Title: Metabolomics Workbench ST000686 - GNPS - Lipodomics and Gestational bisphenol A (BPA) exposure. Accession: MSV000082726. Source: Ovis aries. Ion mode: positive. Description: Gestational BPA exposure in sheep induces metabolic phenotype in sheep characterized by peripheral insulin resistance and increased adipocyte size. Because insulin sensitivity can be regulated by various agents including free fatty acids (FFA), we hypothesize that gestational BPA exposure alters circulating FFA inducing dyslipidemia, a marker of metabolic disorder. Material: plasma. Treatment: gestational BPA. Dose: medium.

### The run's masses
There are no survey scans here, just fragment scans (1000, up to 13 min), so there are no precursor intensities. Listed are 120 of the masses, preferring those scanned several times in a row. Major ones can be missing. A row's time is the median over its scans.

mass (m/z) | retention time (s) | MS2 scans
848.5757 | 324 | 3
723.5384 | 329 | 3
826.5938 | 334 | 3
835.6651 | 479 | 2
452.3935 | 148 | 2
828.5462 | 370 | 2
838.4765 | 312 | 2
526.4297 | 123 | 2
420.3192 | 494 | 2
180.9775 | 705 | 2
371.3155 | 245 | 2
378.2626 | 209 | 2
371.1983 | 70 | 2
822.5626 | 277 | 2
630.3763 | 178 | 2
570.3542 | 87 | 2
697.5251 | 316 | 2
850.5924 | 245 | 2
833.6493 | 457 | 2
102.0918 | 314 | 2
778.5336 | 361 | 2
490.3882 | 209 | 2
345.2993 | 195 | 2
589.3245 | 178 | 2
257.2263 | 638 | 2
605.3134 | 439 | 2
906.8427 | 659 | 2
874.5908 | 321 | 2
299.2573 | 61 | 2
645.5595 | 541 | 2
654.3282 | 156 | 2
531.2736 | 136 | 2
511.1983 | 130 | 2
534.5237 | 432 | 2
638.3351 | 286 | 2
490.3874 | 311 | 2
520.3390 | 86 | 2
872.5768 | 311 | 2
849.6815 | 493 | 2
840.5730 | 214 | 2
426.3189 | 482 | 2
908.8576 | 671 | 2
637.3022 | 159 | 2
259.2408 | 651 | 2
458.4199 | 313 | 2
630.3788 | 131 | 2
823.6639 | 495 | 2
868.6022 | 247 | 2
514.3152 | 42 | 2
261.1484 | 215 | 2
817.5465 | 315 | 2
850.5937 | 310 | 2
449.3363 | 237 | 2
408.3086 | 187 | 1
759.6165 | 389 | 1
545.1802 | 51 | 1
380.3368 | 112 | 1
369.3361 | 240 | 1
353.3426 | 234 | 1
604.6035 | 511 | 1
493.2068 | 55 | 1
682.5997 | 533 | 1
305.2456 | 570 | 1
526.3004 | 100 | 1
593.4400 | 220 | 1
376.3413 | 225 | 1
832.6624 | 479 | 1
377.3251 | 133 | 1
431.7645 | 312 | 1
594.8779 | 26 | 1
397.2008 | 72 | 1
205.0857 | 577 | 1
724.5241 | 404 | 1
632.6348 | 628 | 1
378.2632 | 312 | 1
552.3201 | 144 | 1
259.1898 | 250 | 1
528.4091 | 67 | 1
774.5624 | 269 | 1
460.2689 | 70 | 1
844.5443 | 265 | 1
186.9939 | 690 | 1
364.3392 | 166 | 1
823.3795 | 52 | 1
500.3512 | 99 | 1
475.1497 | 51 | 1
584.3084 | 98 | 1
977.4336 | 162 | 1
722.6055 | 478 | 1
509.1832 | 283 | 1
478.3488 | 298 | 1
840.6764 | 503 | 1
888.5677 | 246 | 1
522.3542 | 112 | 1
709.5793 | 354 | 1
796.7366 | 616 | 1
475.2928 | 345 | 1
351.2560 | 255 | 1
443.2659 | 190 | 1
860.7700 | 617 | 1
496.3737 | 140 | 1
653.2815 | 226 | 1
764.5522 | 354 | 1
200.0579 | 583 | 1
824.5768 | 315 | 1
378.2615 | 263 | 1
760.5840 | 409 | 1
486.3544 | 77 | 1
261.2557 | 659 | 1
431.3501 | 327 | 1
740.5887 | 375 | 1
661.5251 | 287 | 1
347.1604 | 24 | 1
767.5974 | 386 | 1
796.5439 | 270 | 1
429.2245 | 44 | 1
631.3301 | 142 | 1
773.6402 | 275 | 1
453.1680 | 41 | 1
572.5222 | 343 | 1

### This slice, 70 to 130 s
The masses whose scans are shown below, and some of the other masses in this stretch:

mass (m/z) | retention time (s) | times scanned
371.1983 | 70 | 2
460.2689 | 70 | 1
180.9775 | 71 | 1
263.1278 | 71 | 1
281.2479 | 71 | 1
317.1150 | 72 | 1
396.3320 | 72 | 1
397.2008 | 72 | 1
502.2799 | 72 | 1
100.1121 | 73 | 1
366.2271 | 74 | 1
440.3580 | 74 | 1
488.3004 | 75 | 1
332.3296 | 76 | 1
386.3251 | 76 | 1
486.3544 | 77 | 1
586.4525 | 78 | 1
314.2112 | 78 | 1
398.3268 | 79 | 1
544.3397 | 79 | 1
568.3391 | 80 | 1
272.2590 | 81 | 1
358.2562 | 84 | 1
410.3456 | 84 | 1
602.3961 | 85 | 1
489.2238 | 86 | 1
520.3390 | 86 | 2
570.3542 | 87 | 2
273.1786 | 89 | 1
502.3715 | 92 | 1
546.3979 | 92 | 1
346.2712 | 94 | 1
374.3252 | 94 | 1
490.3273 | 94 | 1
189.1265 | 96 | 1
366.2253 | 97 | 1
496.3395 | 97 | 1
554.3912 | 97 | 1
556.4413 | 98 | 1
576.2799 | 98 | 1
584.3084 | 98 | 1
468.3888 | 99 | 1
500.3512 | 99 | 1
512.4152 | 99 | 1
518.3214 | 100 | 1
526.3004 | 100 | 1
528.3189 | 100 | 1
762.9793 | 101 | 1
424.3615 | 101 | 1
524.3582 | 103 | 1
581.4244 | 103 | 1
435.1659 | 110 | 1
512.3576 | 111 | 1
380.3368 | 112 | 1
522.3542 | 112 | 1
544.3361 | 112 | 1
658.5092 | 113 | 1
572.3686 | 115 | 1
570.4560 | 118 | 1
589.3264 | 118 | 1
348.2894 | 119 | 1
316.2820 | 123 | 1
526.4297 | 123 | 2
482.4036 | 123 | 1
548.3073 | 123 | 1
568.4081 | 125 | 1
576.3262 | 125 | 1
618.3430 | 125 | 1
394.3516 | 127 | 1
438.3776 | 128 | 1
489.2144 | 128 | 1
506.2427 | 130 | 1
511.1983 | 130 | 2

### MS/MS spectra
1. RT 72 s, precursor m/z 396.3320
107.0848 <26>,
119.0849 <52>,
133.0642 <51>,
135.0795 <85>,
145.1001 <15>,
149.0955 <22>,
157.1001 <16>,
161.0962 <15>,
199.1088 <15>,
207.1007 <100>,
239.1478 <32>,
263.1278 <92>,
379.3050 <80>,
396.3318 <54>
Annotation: Likely formula C20H42O6 ([M+NH4]+, ion C20H46NO6+).
Candidates for C20H42O6 [M+NH4]+, with the chance of each: 2-[2-[2-[2-(2-decoxyethoxy)ethoxy]ethoxy]ethoxy]ethanol, CCCCCCCCCCOCCOCCOCCOCCOCCO 0.47; none of these 0.53
Annotated peaks: 107.0848 C8H11+; 119.0849 C9H11+; 133.0642 C9H9O+; 135.0795 C9H11O+; 145.1001 C11H13+; 149.0955 C10H13O+; 157.1001 C12H13+; 161.0962 C11H13O+; 239.1478 C10H23O6+; 379.3050 C20H43O6+ (loss of NH3); 396.3318 C20H46NO6+ (precursor)

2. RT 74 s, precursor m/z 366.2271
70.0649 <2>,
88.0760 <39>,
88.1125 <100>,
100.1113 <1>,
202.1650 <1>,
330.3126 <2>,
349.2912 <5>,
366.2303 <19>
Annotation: Ranked ion formulas (unconfirmed): C20H32NO5+ 0.70. Assuming C20H32NO5+: fragment formulas: 88.1125 C5H14N+, 88.0760 C4H10NO+. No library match.

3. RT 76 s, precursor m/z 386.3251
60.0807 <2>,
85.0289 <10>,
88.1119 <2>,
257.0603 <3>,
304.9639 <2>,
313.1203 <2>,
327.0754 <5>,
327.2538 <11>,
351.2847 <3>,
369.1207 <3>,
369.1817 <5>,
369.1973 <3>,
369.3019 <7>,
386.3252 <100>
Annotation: Fragments are those of a acylcarnitine. Mass fits CAR 15:0, C22H43NO4, as [M+H]+.
Annotated peaks: 60.0807 C3H10N+; 85.0289 C4H5O2+; 88.1119 C5H14N+; 327.2538 C19H35O4+ (loss of C3H9N); 386.3252 C22H44NO4+ (precursor)

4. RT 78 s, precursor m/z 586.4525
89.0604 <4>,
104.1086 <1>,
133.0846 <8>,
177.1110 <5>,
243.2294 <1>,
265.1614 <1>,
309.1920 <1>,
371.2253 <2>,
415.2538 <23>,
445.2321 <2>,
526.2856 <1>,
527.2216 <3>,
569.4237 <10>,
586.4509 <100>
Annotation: Likely formula C29H60O10 ([M+NH4]+, ion C29H64NO10+).
Candidates for C29H60O10 [M+NH4]+, with the chance of each: CCCCCCCCCCCOCCOCCOCCOCCOCCOCCOCCOCCOCCO 0.24; CCCCCCCCCC(C)OCCOCCOCCOCCOCCOCCOCCOCCOCCO (in silico) 0.05; none of these 0.71
Annotated peaks: 89.0604 C4H9O2+; 133.0846 C6H13O3+; 177.1110 C8H17O4+; 371.2253 C16H35O9+; 415.2538 C18H39O10+; 569.4237 C29H61O10+ (loss of NH3); 586.4509 C29H64NO10+ (precursor)

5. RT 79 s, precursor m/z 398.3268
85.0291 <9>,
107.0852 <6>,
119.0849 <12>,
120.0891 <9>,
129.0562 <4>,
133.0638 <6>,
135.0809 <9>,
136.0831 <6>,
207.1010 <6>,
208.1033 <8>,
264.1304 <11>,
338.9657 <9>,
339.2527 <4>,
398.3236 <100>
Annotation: Level 3: CAR 16:1 | C23H43NO4 | [M+H]+.
Annotated peaks: 85.0291 C4H5O2+; 107.0852 C8H11+; 119.0849 C9H11+; 129.0562 C9H7N+•; 133.0638 C9H9O+; 135.0809 C9H11O+; 207.1010 C12H15O3+; 339.2527 C20H35O4+ (loss of C3H9N); 398.3236 C23H44NO4+ (precursor)

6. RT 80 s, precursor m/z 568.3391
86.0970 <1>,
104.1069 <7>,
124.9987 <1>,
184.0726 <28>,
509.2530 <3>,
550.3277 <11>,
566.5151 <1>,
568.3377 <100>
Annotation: Level 3: LPC 22:6 | C30H50NO7P | [M+H]+.
Annotated peaks: 104.1069 C5H14NO+; 124.9987 C2H6O4P+; 184.0726 C5H15NO4P+; 550.3277 C30H49NO6P+ (loss of H2O); 568.3377 C30H51NO7P+ (precursor)

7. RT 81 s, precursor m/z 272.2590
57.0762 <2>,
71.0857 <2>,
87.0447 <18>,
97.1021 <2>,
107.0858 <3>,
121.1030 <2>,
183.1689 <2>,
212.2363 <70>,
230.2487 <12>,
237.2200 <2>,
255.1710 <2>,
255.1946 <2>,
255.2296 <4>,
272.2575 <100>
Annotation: Likely formula C16H33NO2 ([M+H]+, ion C16H34NO2+).
Candidates for C16H33NO2 [M+H]+, with the chance of each: CCCCCCCCCCCCNCCOC(C)=O (in silico) 0.13; none of these 0.87
Annotated peaks: 87.0447 C4H7O2+; 212.2363 C14H30N+ (loss of C2H4O2); 255.2296 C16H31O2+ (loss of NH3); 272.2575 C16H34NO2+ (precursor)

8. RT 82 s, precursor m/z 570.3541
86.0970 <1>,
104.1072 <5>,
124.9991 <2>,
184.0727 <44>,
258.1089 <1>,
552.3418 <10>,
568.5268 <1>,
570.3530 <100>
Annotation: LPC 22:5, C30H52NO7P, [M+H]+; lysophosphatidylcholine by its class-specific fragments.
Annotated peaks: 104.1072 C5H14NO+; 184.0727 C5H15NO4P+; 552.3418 C30H51NO6P+ (loss of H2O); 570.3530 C30H53NO7P+ (precursor)

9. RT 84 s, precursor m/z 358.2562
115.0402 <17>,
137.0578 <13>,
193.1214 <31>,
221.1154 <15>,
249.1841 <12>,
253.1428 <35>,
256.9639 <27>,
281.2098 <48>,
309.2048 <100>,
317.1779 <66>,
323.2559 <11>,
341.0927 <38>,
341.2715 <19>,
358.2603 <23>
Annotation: Tentative composition C19H36NO5+.

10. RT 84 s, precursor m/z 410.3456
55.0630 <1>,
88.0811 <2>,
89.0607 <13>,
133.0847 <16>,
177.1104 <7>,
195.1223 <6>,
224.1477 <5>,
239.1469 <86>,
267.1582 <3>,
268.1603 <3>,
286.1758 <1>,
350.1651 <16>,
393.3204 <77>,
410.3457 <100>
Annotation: Tentatively 2-[2-[2-[2-(2-undecoxyethoxy)ethoxy]ethoxy]ethoxy]ethanol, CCCCCCCCCCCOCCOCCOCCOCCOCCO or a related isomer (C21H44O6, [M+NH4]+). Likely class: Organooxygen compounds.
Annotated peaks: 195.1223 C8H19O5+; 224.1477 C9H22NO5+; 239.1469 C10H23O6+; 393.3204 C21H45O6+ (loss of NH3); 410.3457 C21H48NO6+ (precursor)

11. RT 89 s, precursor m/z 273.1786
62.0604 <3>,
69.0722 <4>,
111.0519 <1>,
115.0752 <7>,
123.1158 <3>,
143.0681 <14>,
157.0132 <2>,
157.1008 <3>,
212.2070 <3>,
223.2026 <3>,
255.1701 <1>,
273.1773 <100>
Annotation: Fragments with one fitting formula: 123.1158 C9H15+, 62.0604 C2H8NO+. No confident formula. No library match.

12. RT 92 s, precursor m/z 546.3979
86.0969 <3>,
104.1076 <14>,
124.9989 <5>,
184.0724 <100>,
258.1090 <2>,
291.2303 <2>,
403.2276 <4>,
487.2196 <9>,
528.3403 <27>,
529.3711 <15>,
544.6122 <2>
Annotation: Precursor loses NH3 to 529.3711. Fragments with one fitting formula: 104.1076 C5H14NO+. No confident formula. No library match.

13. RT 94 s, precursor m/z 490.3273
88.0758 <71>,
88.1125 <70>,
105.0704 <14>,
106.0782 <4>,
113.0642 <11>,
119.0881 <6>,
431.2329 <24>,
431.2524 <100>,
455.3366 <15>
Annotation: Precursor loses C3H9N to 431.2524. Fragments with one fitting formula: 105.0704 C8H9+, 88.1125 C5H14N+, 88.0758 C4H10NO+. Ranked ion formulas (unconfirmed): C23H50NNaO6P+ 0.19. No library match.

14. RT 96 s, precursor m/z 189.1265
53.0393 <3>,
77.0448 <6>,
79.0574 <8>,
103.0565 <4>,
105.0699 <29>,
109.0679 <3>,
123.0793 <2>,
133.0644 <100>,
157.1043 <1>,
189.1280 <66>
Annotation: The ion is C13H17O+.
Candidates for C13H16O [M+H]+, with the chance of each: 1-(4-ethylphenyl)-3-methylbut-2-en-1-one, CCc1ccc(C(=O)C=C(C)C)cc1 0.12; none of these 0.88
Annotated peaks: 105.0699 C8H9+ (loss of C5H8O); 133.0644 C9H9O+ (loss of C4H8); 189.1280 C13H17O+ (precursor)

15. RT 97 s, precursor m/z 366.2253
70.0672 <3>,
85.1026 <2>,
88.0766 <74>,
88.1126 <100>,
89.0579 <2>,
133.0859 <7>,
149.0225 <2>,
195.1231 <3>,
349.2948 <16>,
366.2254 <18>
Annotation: Fragments with one fitting formula: 133.0859 C6H13O3+, 88.1126 C5H14N+. No confident formula. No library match.

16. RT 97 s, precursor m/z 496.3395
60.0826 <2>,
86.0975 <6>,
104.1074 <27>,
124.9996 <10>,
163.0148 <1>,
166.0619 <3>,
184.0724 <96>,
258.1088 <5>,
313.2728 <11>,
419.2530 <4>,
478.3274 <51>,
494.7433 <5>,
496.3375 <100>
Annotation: [M+H]+ of LPC 16:0, C24H50NO7P (rule-based lipid annotation).
Annotated peaks: 104.1074 C5H14NO+; 124.9996 C2H6O4P+; 184.0724 C5H15NO4P+; 258.1088 C8H21NO6P+; 313.2728 C19H37O3+; 419.2530 C21H40O6P+; 478.3274 C24H49NO6P+ (loss of H2O); 496.3375 C24H51NO7P+ (precursor)

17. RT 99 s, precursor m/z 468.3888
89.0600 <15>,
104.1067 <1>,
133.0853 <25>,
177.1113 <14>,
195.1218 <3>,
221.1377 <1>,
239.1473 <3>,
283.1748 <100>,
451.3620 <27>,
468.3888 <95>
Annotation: Likely formula C24H50O7 ([M+NH4]+, ion C24H54NO7+). Likely class: Organooxygen compounds.
Candidates for C24H50O7 [M+NH4]+, with the chance of each: Hexaethylene glycol monododecyl ether, CCCCCCCCCCCCOCCOCCOCCOCCOCCOCCO 0.45; CCCCCCCCCCC(C)OCCOCCOCCOCCOCCOCCO (in silico) 0.04; CCCCCCCC(CCCC)OCCOCCOCCOCCOCCOCCO 0.03; none of these 0.48
Annotated peaks: 283.1748 C12H27O7+; 451.3620 C24H51O7+ (loss of NH3); 468.3888 C24H54NO7+ (precursor)

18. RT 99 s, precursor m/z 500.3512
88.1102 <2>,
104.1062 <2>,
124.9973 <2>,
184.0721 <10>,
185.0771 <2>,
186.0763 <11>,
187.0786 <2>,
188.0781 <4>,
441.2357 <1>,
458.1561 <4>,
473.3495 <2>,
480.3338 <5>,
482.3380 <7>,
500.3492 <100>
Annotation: Precursor loses H2O to 482.3380. Fragments with one fitting formula: 104.1062 C5H14NO+. No confident formula. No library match.

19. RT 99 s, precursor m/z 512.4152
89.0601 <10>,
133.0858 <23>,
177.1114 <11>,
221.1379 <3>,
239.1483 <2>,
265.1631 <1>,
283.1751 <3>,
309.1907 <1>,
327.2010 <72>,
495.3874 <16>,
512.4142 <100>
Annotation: Likely formula C26H54O8 ([M+NH4]+, ion C26H58NO8+). Likely class: Organooxygen compounds.
Candidates for C26H54O8 [M+NH4]+, with the chance of each: Dodecylheptaglycol, CCCCCCCCCCCCOCCOCCOCCOCCOCCOCCOCCO 0.18; CCCCCCCCCCC(C)OCCOCCOCCOCCOCCOCCOCCO (in silico) 0.07; CCCCCCCC(CCCC)OCCOCCOCCOCCOCCOCCOCCO 0.06; none of these 0.69
Annotated peaks: 89.0601 C4H9O2+; 133.0858 C6H13O3+; 177.1114 C8H17O4+; 221.1379 C10H21O5+; 283.1751 C12H27O7+; 327.2010 C14H31O8+; 495.3874 C26H55O8+ (loss of NH3); 512.4142 C26H58NO8+ (precursor)

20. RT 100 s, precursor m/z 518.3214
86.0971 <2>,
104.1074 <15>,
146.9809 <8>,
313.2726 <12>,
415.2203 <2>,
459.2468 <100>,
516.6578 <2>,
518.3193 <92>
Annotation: Comes out with scan 16, and together they fit one molecule, C24H50NO7P, as [M+H]+ there and [M+Na]+ here. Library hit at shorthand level: LPC 16:0 | C24H50NO7P | [M+Na]+. Compound class: lysophosphatidylcholine.
Annotated peaks: 86.0971 C5H12N+; 104.1074 C5H14NO+; 146.9809 C2H5NaO4P+; 313.2726 C19H37O3+; 459.2468 C21H41NaO7P+ (loss of C3H9N); 518.3193 C24H50NNaO7P+ (precursor)

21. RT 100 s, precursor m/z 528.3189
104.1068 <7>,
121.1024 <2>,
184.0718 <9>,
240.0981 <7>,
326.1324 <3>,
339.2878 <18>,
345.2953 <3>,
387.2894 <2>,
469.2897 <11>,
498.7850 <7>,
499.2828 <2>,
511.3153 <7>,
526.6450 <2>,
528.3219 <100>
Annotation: Fragments with one fitting formula: 104.1068 C5H14NO+. No confident formula. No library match.

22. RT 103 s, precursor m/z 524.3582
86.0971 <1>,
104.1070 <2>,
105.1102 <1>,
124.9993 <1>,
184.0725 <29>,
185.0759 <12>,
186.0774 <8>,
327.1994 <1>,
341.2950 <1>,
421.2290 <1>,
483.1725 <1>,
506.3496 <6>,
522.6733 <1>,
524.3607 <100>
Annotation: Tentative composition C26H53NO7P+. What was isolated is the M+2 isotope of that ion.

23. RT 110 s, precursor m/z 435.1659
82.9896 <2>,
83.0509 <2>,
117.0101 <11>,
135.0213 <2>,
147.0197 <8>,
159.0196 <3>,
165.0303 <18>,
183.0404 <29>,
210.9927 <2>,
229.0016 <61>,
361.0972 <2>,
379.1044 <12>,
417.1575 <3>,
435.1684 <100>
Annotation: Likely formula C19H32O7P2 ([M+H]+, ion C19H33O7P2+). Likely class: Benzene and substituted derivatives.
Candidates for C19H32O7P2 [M+H]+, with the chance of each: CC(C)(C)c1ccc(OP2OCC(CO)(COP(O)O)CO2)c(C(C)(C)C)c1 (in silico) 0.20; none of these 0.80
Annotated peaks: 147.0197 C5H8O3P+; 159.0196 C6H8O3P+; 165.0303 C5H10O4P+; 229.0016 C5H11O6P2+; 379.1044 C15H25O7P2+ (loss of C4H8); 417.1575 C19H31O6P2+ (loss of H2O); 435.1684 C19H33O7P2+ (precursor)

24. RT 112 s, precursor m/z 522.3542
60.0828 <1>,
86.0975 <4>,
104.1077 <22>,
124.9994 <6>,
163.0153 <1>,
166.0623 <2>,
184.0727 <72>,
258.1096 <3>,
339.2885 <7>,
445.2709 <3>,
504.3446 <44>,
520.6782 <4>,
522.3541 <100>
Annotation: LPC 18:1, C26H52NO7P, [M+H]+; lysophosphatidylcholine by its class-specific fragments.
Annotated peaks: 104.1077 C5H14NO+; 124.9994 C2H6O4P+; 184.0727 C5H15NO4P+; 258.1096 C8H21NO6P+; 339.2885 C21H39O3+; 504.3446 C26H51NO6P+ (loss of H2O); 522.3541 C26H53NO7P+ (precursor)

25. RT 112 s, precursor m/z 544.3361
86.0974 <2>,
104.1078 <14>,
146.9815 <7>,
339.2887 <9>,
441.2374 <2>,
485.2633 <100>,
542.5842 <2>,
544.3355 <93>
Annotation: Elutes with scan 24, and together they fit one molecule, C26H52NO7P, as [M+H]+ there and [M+Na]+ here. That would make the ion C26H52NNaO7P+.
Annotated peaks: 146.9815 C2H5NaO4P+; 339.2887 C21H39O3+; 485.2633 C23H43NaO7P+ (loss of C3H9N); 544.3355 C26H52NNaO7P+ (precursor)

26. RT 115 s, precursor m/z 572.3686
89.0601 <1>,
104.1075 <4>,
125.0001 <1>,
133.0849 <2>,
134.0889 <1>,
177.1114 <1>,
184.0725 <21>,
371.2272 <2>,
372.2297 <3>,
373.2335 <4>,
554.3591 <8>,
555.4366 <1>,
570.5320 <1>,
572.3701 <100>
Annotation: Fragments are those of a lysophosphatidylcholine. Mass fits LPC 22:4, C30H54NO7P, as [M+H]+.
Annotated peaks: 104.1075 C5H14NO+; 184.0725 C5H15NO4P+; 372.2297 C19H35NO4P+; 373.2335 C16H38O7P+; 554.3591 C30H53NO6P+ (loss of H2O); 572.3701 C30H55NO7P+ (precursor)

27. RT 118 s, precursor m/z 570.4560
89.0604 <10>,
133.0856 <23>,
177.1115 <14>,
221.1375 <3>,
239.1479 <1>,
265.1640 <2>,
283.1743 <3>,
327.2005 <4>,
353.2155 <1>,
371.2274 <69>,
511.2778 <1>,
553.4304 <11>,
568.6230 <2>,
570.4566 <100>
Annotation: Likely formula C29H60O9 ([M+NH4]+, ion C29H64NO9+). Likely class: Organooxygen compounds.
Candidates for C29H60O9 [M+NH4]+, with the chance of each: CCCCCCCCCCCC(C)OCCOCCOCCOCCOCCOCCOCCOCCO 0.23; CCCCCCCCCCCCCOCCOCCOCCOCCOCCOCCOCCOCCO 0.06; CCCCCCC(CCCCCC)OCCOCCOCCOCCOCCOCCOCCOCCO (in silico) 0.03; none of these 0.68
Annotated peaks: 89.0604 C4H9O2+; 133.0856 C6H13O3+; 177.1115 C8H17O4+; 221.1375 C10H21O5+; 283.1743 C12H27O7+; 327.2005 C14H31O8+; 371.2274 C16H35O9+; 553.4304 C29H61O9+ (loss of NH3); 570.4566 C29H64NO9+ (precursor)

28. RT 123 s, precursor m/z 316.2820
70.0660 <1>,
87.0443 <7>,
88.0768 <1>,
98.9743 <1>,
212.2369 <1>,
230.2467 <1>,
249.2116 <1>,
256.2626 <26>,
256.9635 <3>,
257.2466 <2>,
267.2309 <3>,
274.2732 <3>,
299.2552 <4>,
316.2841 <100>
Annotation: The ion is C18H38NO3+.
Candidates for C18H37NO3 [M+H]+, with the chance of each: 2-[dodecyl(2-hydroxyethyl)amino]ethyl acetate, CCCCCCCCCCCCN(CCO)CCOC(C)=O 0.26; none of these 0.74
Annotated peaks: 87.0443 C4H7O2+; 230.2467 C14H32NO+ (loss of C4H6O2); 256.2626 C16H34NO+ (loss of C2H4O2); 257.2466 C16H33O2+ (loss of C2H5NO); 267.2309 C17H31O2+; 274.2732 C16H36NO2+ (loss of C2H2O); 299.2552 C18H35O3+ (loss of NH3); 316.2841 C18H38NO3+ (precursor)

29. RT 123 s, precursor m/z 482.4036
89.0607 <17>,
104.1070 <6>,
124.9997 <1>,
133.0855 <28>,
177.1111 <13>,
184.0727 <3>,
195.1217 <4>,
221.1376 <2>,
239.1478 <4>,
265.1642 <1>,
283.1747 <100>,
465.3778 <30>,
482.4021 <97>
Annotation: Likely formula C25H52O7 ([M+NH4]+, ion C25H56NO7+).
Candidates for C25H52O7 [M+NH4]+, with the chance of each: CCCCCCCCCCCCCOCCOCCOCCOCCOCCOCCO 0.22; CCCCCCCCCCCC(C)OCCOCCOCCOCCOCCOCCO (in silico) 0.10; none of these 0.68
Annotated peaks: 239.1478 C10H23O6+; 283.1747 C12H27O7+; 465.3778 C25H53O7+ (loss of NH3); 482.4021 C25H56NO7+ (precursor)

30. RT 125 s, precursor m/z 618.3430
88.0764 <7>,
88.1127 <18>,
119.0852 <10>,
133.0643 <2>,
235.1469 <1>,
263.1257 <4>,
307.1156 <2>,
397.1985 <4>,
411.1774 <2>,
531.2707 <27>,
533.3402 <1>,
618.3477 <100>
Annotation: Fragments with one fitting formula: 119.0852 C9H11+, 88.1127 C5H14N+, 88.0764 C4H10NO+. Ranked ion formulas (unconfirmed): C37H48NO7+ 0.17. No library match.

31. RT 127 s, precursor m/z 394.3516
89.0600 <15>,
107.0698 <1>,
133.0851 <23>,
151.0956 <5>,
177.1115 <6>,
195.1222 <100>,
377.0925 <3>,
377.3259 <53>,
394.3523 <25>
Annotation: Likely formula C21H44O5 ([M+NH4]+, ion C21H48NO5+). Likely class: Organooxygen compounds.
Candidates for C21H44O5 [M+NH4]+, with the chance of each: 2-[2-[2-(2-tridecoxyethoxy)ethoxy]ethoxy]ethanol, CCCCCCCCCCCCCOCCOCCOCCOCCO 0.26; 2-[2-[2-[2-(11-methyldodecoxy)ethoxy]ethoxy]ethoxy]ethanol, CC(C)CCCCCCCCCCOCCOCCOCCOCCO 0.03; none of these 0.71
Annotated peaks: 151.0956 C6H15O4+; 195.1222 C8H19O5+; 377.3259 C21H45O5+ (loss of NH3); 394.3523 C21H48NO5+ (precursor)

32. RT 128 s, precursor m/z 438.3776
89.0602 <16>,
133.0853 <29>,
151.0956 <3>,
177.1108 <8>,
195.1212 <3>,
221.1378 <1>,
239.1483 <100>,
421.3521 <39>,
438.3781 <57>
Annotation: Likely formula C23H48O6 ([M+NH4]+, ion C23H52NO6+). Likely class: Organooxygen compounds.
Candidates for C23H48O6 [M+NH4]+, with the chance of each: 2-[2-[2-[2-(2-tridecoxyethoxy)ethoxy]ethoxy]ethoxy]ethanol, CCCCCCCCCCCCCOCCOCCOCCOCCOCCO 0.20; CCCCCCCCCCCC(C)OCCOCCOCCOCCOCCO (in silico) 0.08; CC(C)CC(C)CCCC(C)CCOCCOCCOCCOCCOCCO 0.03; none of these 0.69
Annotated peaks: 239.1483 C10H23O6+; 421.3521 C23H49O6+ (loss of NH3); 438.3781 C23H52NO6+ (precursor)

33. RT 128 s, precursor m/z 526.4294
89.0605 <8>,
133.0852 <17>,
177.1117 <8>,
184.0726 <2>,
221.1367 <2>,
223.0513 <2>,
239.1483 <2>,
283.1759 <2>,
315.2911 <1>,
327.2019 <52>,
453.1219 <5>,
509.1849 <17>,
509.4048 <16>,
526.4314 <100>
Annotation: Likely formula C27H56O8 ([M+NH4]+, ion C27H60NO8+).
Annotated peaks: 283.1759 C12H27O7+; 327.2019 C14H31O8+; 509.4048 C27H57O8+ (loss of NH3); 526.4314 C27H60NO8+ (precursor)

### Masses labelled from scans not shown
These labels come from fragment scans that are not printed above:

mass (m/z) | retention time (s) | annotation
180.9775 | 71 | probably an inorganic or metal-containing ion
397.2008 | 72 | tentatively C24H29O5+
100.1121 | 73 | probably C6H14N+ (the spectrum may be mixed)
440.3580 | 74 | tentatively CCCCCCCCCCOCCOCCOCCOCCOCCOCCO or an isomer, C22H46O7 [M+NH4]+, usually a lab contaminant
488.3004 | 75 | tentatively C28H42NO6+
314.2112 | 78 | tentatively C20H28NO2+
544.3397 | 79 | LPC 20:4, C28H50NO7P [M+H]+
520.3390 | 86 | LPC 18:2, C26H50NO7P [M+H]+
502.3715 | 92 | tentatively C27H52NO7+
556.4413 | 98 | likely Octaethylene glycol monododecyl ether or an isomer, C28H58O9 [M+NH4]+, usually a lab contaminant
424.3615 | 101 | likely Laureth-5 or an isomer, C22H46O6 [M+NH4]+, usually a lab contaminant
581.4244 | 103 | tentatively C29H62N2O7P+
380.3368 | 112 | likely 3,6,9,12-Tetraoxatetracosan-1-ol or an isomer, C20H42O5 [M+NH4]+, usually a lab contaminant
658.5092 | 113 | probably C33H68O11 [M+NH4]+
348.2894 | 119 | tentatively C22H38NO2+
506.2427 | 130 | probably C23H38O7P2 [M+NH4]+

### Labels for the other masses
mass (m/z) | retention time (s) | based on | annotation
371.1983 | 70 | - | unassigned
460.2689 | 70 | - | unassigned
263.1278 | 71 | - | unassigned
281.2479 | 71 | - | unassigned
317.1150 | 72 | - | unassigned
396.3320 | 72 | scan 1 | probably C20H42O6 [M+NH4]+
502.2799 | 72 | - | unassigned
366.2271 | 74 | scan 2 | unassigned
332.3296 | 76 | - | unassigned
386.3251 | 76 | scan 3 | CAR 15:0, C22H43NO4 [M+H]+
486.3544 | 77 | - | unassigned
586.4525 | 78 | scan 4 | probably C29H60O10 [M+NH4]+
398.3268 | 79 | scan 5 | CAR 16:1, C23H43NO4 [M+H]+
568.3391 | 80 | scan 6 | LPC 22:6, C30H50NO7P [M+H]+
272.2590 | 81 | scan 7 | probably C16H33NO2 [M+H]+
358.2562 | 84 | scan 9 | tentatively C19H36NO5+
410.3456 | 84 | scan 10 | tentatively 2-[2-[2-[2-(2-undecoxyethoxy)ethoxy]ethoxy]ethoxy]ethanol or an isomer, C21H44O6 [M+NH4]+, usually a lab contaminant
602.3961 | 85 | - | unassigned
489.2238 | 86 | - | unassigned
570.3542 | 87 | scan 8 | LPC 22:5, C30H52NO7P [M+H]+
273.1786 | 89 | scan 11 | unassigned
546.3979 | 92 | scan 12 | unassigned
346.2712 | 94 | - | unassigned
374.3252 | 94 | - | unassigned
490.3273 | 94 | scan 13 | unassigned
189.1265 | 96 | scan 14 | C13H17O+
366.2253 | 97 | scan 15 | unassigned
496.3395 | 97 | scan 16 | LPC 16:0, C24H50NO7P [M+H]+
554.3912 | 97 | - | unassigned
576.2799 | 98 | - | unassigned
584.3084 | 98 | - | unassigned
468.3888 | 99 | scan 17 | probably C24H50O7 [M+NH4]+, in a PEG-type series, so probably a contaminant
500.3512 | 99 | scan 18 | unassigned
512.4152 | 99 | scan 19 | probably C26H54O8 [M+NH4]+, in a PEG-type series, so probably a contaminant
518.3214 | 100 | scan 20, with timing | probably [M+Na]+ of the molecule that gives 496.3395 (LPC 16:0)
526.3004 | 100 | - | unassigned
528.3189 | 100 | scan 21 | unassigned
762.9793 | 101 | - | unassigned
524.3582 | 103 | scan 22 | perhaps an isotope peak of C26H53NO7P+
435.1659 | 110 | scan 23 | probably C19H32O7P2 [M+H]+
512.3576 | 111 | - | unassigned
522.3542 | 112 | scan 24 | LPC 18:1, C26H52NO7P [M+H]+
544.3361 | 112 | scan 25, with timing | probably [M+Na]+ of the molecule that gives 522.3542 (LPC 18:1)
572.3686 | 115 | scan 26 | LPC 22:4, C30H54NO7P [M+H]+
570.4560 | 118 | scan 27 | probably C29H60O9 [M+NH4]+, in a PEG-type series, so probably a contaminant
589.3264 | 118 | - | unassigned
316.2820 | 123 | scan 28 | C18H38NO3+
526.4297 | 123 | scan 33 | probably C27H56O8 [M+NH4]+, in a PEG-type series, so probably a contaminant
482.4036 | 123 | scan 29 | probably C25H52O7 [M+NH4]+, in a PEG-type series, so probably a contaminant
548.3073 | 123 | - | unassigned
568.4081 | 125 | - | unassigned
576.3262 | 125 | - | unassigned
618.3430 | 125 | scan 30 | unassigned
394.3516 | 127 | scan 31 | probably C21H44O5 [M+NH4]+, in a PEG-type series, so probably a contaminant
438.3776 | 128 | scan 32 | probably C23H48O6 [M+NH4]+, in a PEG-type series, so probably a contaminant
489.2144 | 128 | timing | probably [M+H]+ of the molecule that gives 506.2427 (C23H38O7P2)
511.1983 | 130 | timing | probably [M+Na]+ of the molecule that gives 506.2427 (C23H38O7P2)

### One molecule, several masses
- At 97 s, 2 masses probably come from one molecule, LPC 16:0 (C24H50NO7P): 496.3395 [M+H]+ and 518.3214 [M+Na]+.
- At 112 s, 2 masses probably come from one molecule, LPC 18:1 (C26H52NO7P): 522.3542 [M+H]+ and 544.3361 [M+Na]+.
- At 130 s, 3 masses probably come from one molecule, C23H38O7P2: 506.2427 [M+NH4]+, 489.2144 [M+H]+ and 511.1983 [M+Na]+.